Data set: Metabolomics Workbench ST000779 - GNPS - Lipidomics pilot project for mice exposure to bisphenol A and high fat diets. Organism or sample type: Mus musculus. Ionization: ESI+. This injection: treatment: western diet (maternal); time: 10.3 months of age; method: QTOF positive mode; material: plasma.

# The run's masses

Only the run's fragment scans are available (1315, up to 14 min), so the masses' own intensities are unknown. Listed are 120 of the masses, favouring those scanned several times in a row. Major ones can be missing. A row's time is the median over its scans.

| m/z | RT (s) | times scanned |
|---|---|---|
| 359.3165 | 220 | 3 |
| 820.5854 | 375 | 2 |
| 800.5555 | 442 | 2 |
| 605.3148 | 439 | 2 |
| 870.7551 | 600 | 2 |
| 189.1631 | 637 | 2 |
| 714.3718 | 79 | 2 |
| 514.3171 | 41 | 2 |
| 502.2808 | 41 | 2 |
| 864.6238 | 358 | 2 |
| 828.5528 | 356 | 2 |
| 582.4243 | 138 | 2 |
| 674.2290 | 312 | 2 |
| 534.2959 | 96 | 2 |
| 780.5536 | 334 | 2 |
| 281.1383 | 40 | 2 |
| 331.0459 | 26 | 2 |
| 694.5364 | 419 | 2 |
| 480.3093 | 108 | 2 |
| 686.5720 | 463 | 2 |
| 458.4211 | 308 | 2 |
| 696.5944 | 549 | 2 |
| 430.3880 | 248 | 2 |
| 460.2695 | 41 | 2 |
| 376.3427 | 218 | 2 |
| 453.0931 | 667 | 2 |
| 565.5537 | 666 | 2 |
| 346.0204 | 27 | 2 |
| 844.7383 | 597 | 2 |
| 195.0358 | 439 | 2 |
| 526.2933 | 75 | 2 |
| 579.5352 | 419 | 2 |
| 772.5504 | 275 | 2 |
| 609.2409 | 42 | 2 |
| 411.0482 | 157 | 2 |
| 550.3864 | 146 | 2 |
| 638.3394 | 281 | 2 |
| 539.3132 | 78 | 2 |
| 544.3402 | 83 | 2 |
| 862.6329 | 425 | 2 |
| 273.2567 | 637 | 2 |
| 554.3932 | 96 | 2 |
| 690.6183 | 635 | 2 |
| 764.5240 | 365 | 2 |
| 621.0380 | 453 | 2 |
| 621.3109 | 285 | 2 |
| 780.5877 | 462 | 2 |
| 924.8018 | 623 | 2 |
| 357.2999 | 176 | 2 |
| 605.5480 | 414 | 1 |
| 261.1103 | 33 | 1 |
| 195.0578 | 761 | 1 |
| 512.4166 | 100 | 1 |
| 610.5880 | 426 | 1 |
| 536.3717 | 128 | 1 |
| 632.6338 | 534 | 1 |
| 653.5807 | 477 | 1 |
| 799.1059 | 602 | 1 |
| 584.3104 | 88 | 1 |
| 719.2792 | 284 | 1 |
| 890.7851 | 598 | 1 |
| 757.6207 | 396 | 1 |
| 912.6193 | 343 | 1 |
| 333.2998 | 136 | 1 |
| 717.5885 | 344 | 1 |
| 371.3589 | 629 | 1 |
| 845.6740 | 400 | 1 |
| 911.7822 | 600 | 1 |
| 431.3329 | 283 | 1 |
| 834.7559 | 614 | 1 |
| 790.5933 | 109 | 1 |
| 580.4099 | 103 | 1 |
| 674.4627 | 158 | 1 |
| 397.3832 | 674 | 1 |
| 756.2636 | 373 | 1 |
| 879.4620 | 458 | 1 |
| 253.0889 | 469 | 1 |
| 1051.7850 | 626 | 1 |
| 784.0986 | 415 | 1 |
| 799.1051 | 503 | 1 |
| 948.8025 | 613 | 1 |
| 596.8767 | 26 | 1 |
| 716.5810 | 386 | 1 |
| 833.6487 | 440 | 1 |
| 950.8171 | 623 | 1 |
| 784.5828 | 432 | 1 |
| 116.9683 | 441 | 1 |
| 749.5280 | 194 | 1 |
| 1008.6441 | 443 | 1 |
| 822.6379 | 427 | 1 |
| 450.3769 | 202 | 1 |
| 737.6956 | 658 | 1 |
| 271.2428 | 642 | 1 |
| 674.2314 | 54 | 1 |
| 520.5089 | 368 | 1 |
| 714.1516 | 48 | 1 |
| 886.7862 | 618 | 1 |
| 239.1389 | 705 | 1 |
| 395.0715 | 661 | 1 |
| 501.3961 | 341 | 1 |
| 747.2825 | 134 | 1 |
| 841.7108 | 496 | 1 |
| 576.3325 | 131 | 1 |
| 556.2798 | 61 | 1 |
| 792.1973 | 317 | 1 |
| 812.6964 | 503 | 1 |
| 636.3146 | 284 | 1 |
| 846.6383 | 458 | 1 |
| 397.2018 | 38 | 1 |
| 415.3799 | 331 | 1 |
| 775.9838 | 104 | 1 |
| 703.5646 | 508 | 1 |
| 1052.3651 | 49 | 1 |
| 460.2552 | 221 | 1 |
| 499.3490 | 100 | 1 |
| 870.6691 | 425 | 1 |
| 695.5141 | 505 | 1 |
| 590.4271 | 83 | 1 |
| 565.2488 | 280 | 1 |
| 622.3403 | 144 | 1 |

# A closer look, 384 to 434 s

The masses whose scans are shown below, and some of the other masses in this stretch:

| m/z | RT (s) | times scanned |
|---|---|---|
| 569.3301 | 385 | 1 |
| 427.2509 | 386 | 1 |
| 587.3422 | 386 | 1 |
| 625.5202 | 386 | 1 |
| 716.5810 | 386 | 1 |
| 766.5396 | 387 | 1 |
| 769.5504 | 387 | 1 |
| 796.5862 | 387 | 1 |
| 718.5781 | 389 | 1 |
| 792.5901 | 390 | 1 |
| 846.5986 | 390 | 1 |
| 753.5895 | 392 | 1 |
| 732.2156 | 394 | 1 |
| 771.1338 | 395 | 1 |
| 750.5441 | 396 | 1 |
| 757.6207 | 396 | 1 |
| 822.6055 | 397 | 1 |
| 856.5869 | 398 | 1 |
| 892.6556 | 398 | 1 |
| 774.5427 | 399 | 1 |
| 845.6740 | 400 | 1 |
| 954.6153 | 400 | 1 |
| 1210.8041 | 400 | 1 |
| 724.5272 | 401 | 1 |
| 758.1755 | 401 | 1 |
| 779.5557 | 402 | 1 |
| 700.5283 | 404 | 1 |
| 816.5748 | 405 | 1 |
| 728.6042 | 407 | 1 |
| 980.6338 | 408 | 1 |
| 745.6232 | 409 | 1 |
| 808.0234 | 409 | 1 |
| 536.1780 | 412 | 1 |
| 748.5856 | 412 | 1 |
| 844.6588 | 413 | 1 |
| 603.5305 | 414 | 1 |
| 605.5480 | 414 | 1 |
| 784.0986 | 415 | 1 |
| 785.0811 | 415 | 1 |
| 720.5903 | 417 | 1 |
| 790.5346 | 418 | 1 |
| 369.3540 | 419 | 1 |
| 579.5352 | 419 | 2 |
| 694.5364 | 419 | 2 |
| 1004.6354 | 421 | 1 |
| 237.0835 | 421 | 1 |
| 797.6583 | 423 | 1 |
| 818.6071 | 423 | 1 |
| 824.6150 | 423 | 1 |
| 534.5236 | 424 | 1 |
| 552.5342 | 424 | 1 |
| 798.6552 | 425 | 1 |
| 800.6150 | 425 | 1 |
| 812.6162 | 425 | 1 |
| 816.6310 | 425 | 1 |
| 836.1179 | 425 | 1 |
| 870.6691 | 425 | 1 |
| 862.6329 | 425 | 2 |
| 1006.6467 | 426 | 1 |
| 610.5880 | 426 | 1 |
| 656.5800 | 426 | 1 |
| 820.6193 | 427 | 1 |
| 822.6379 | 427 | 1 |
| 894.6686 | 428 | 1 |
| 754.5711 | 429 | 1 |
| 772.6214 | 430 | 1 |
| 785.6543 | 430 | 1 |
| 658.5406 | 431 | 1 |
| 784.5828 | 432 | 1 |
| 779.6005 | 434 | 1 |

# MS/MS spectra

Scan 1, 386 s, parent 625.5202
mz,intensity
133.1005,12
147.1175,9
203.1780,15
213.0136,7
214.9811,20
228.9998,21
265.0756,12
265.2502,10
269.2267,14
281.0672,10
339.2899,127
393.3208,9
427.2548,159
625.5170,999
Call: Tentative composition C41H69O4+.

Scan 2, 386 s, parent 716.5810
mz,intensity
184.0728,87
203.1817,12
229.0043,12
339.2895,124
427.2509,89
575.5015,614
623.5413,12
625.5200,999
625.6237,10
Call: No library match. Tentative formulas, best first: C44H78NO6+, score 0.62. Precursor loses C3H9NO2 to 625.5200.

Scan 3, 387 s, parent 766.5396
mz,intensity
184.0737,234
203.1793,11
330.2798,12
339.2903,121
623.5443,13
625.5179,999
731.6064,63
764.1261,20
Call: The ion is C43H77NO8P+.

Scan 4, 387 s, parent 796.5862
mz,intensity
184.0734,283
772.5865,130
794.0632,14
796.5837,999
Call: Ion C45H83NO8P+, likely [M+H]+ of C45H82NO8P; structure open. Class: Glycerophospholipids.

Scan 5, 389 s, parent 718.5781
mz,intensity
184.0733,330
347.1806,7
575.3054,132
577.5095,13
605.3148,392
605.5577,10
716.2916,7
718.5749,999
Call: Level 3: PC O-32:1 | C40H80NO7P | [M+H]+.

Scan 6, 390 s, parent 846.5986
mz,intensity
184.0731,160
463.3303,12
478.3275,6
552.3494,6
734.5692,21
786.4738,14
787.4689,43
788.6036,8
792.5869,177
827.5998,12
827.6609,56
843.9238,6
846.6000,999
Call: The ion is best explained as C49H85NO8P+.

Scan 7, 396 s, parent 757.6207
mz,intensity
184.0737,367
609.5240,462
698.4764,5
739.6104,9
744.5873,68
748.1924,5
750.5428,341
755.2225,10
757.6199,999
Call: Lipid: SM 38:2;O2 (C43H85N2O6P, [M+H]+).

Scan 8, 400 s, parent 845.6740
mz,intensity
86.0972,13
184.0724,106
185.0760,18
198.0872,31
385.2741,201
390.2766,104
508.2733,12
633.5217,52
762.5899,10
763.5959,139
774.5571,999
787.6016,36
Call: Tentative composition C47H94N2O8P+.

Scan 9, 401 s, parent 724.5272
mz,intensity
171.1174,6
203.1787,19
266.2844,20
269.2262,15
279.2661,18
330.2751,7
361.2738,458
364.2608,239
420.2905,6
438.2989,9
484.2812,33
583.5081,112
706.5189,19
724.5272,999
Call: The ion is C41H75NO7P+.

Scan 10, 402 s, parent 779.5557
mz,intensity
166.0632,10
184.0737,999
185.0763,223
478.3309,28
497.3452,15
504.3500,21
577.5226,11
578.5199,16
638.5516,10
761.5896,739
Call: Ion C40H80N2O10P+, likely [M+NH4]+ of C40H76NO10P; structure open.

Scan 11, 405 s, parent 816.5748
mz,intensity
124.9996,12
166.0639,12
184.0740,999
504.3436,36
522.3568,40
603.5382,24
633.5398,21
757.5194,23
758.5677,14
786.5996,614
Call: A weak lead: PC 36:3;O2, C44H82NO10P, [M+H]+. This spectrum alone may not be enough to confirm it.

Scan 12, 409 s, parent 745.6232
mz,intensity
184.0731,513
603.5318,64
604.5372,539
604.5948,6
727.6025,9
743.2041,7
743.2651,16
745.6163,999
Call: Level 3: SM 37:1;O2 | C42H85N2O6P | [M+H]+.

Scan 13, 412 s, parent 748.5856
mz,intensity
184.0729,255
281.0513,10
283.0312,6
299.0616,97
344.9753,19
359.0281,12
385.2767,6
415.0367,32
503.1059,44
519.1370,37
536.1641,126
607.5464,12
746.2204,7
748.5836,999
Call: phosphatidylcholine; PC 33:0; C41H82NO8P; [M+H]+.

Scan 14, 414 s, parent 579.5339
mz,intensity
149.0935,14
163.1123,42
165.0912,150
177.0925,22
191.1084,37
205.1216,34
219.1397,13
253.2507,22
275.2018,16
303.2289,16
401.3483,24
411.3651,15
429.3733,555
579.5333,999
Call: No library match. Tentative formulas, best first: C37H71O4+, score 0.23. By mass alone: 163.1123 C11H15O+.

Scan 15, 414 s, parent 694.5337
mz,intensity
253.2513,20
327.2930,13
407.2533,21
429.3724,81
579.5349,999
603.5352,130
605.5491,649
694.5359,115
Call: Reads as inorganic or metal-containing ion.

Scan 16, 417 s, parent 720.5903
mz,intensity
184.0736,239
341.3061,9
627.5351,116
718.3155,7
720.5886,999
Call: Ion C40H83NO7P+, likely [M+H]+ of C40H82NO7P; structure open.

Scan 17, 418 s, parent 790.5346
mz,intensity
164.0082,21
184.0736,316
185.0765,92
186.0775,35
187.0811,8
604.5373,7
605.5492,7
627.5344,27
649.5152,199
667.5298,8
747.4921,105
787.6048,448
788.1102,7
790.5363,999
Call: The ion is C45H77NO8P+.

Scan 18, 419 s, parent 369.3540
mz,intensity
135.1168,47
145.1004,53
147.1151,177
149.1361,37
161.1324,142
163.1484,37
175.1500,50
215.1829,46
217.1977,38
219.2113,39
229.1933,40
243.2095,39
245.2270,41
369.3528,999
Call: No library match. Formula: undetermined. By mass alone: 163.1484 C12H19+, 161.1324 C12H17+, 135.1168 C10H15+.

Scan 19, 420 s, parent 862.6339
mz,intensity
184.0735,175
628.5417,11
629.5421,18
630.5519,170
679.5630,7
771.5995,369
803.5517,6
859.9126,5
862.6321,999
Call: Tentative composition C50H89NO8P+.

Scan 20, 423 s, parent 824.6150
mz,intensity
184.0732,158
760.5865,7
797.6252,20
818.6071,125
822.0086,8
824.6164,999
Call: The ion is C47H87NO8P+.

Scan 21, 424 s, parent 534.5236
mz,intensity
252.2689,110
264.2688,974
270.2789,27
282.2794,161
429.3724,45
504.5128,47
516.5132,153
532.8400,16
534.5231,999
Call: The ion is C35H68NO2+.

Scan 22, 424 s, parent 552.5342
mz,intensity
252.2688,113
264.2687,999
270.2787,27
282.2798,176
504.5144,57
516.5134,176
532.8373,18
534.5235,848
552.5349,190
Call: ceramide; Cer 18:1;O2/17:0; C35H69NO3; [M+H]+.

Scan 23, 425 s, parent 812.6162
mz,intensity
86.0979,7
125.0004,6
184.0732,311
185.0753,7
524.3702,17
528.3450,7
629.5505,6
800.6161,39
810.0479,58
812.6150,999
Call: Lipid: PC 38:3 (C46H86NO8P, [M+H]+).

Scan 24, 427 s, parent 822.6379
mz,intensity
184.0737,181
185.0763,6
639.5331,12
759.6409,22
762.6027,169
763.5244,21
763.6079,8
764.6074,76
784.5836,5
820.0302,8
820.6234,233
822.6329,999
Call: Level 3: PC O-40:5 | C48H88NO7P | [M+H]+.

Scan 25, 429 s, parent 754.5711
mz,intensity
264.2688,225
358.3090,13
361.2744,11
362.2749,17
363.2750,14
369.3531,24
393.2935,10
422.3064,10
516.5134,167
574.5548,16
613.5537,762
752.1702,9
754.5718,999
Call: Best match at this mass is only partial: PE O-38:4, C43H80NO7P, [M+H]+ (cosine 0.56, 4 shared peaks). Tentative formulas, best first: C43H81NO7P+, score 0.15. Precursor loses C2H8NO4P to 613.5537.

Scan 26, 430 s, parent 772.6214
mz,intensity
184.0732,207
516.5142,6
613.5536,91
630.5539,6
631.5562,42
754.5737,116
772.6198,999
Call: ether phosphatidylcholine; PC O-36:2; C44H86NO7P; [M+H]+.

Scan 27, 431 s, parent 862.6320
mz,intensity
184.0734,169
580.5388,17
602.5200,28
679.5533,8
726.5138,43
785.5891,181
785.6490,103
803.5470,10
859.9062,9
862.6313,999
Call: PC 42:6, C50H88NO8P, [M+H]+; phosphatidylcholine by its class-specific fragments.

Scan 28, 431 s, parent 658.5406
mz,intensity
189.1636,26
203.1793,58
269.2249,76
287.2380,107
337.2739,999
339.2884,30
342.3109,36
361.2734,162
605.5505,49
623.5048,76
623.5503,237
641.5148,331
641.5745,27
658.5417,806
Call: Ion C41H72NO5+, likely [M+NH4]+ of C41H68O5; structure open. Class: Glycerolipids.

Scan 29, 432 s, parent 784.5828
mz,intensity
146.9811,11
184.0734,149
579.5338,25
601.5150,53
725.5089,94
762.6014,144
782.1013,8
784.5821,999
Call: The ion is C42H84NNaO8P+.

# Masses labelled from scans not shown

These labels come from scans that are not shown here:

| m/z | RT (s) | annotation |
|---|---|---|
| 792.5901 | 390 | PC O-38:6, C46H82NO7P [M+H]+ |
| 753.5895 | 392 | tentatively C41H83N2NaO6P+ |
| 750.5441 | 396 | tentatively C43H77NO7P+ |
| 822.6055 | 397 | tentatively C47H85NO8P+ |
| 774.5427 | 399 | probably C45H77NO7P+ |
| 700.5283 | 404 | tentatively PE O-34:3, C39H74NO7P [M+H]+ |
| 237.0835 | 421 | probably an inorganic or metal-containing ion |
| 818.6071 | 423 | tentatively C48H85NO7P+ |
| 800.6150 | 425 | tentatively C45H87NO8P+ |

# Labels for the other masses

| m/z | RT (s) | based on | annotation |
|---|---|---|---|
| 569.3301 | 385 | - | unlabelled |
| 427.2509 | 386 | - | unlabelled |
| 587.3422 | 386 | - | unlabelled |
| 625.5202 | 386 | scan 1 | tentatively C41H69O4+ |
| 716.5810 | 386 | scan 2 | unlabelled |
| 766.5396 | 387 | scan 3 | probably C43H77NO8P+ |
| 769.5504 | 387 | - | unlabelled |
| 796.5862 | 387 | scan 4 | probably C45H82NO8P [M+H]+ |
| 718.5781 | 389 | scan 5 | PC O-32:1, C40H80NO7P [M+H]+ |
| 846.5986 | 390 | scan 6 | C49H85NO8P+ |
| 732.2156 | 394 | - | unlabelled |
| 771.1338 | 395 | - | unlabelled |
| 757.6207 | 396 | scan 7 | SM 38:2;O2, C43H85N2O6P [M+H]+ |
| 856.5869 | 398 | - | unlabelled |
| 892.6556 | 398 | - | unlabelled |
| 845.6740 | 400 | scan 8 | tentatively C47H94N2O8P+ |
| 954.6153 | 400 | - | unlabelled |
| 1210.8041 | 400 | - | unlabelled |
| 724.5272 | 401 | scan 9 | C41H75NO7P+ |
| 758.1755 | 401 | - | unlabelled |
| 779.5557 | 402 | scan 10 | probably C40H76NO10P [M+NH4]+ |
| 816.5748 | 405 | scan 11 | tentatively PC 36:3;O2, C44H82NO10P [M+H]+ |
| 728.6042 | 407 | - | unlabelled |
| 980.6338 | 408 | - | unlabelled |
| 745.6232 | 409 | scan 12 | SM 37:1;O2, C42H85N2O6P [M+H]+ |
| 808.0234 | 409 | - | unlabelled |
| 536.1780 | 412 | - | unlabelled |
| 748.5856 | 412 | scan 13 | PC 33:0, C41H82NO8P [M+H]+ |
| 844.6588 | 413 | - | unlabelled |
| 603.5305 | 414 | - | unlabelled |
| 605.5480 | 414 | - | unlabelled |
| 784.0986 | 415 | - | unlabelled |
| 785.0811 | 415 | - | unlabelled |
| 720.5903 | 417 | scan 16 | probably C40H82NO7P [M+H]+ |
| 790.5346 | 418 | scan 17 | probably C45H77NO8P+ |
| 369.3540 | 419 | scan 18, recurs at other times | unlabelled (perhaps background, or a peak's tail) |
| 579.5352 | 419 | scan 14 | unlabelled |
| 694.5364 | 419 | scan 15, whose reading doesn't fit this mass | unlabelled |
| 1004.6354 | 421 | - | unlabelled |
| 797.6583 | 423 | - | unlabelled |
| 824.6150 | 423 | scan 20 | C47H87NO8P+ |
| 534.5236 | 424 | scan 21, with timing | probably [M+H-H2O]+ of the molecule that gives 552.5342 (Cer 18:1;O2/17:0) |
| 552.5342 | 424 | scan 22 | Cer 18:1;O2/17:0, C35H69NO3 [M+H]+ |
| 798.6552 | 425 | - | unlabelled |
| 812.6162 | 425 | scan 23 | PC 38:3, C46H86NO8P [M+H]+ |
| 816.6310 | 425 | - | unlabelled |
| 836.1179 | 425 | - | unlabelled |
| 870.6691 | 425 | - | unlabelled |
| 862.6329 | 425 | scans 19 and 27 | PC 42:6, C50H88NO8P [M+H]+ |
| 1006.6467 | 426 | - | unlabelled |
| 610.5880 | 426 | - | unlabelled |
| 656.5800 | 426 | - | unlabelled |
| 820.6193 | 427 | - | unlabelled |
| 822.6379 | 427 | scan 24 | PC O-40:5, C48H88NO7P [M+H]+ |
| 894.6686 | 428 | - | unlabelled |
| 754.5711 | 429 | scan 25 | unlabelled |
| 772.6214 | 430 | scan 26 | PC O-36:2, C44H86NO7P [M+H]+ |
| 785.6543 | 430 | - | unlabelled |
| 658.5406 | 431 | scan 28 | probably C41H68O5 [M+NH4]+ |
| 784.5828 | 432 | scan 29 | C42H84NNaO8P+ |
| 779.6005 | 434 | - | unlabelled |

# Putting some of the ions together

- At 424 s, 2 masses probably come from one molecule, Cer 18:1;O2/17:0 (C35H69NO3): 552.5342 [M+H]+ and 534.5236 [M+H-H2O]+.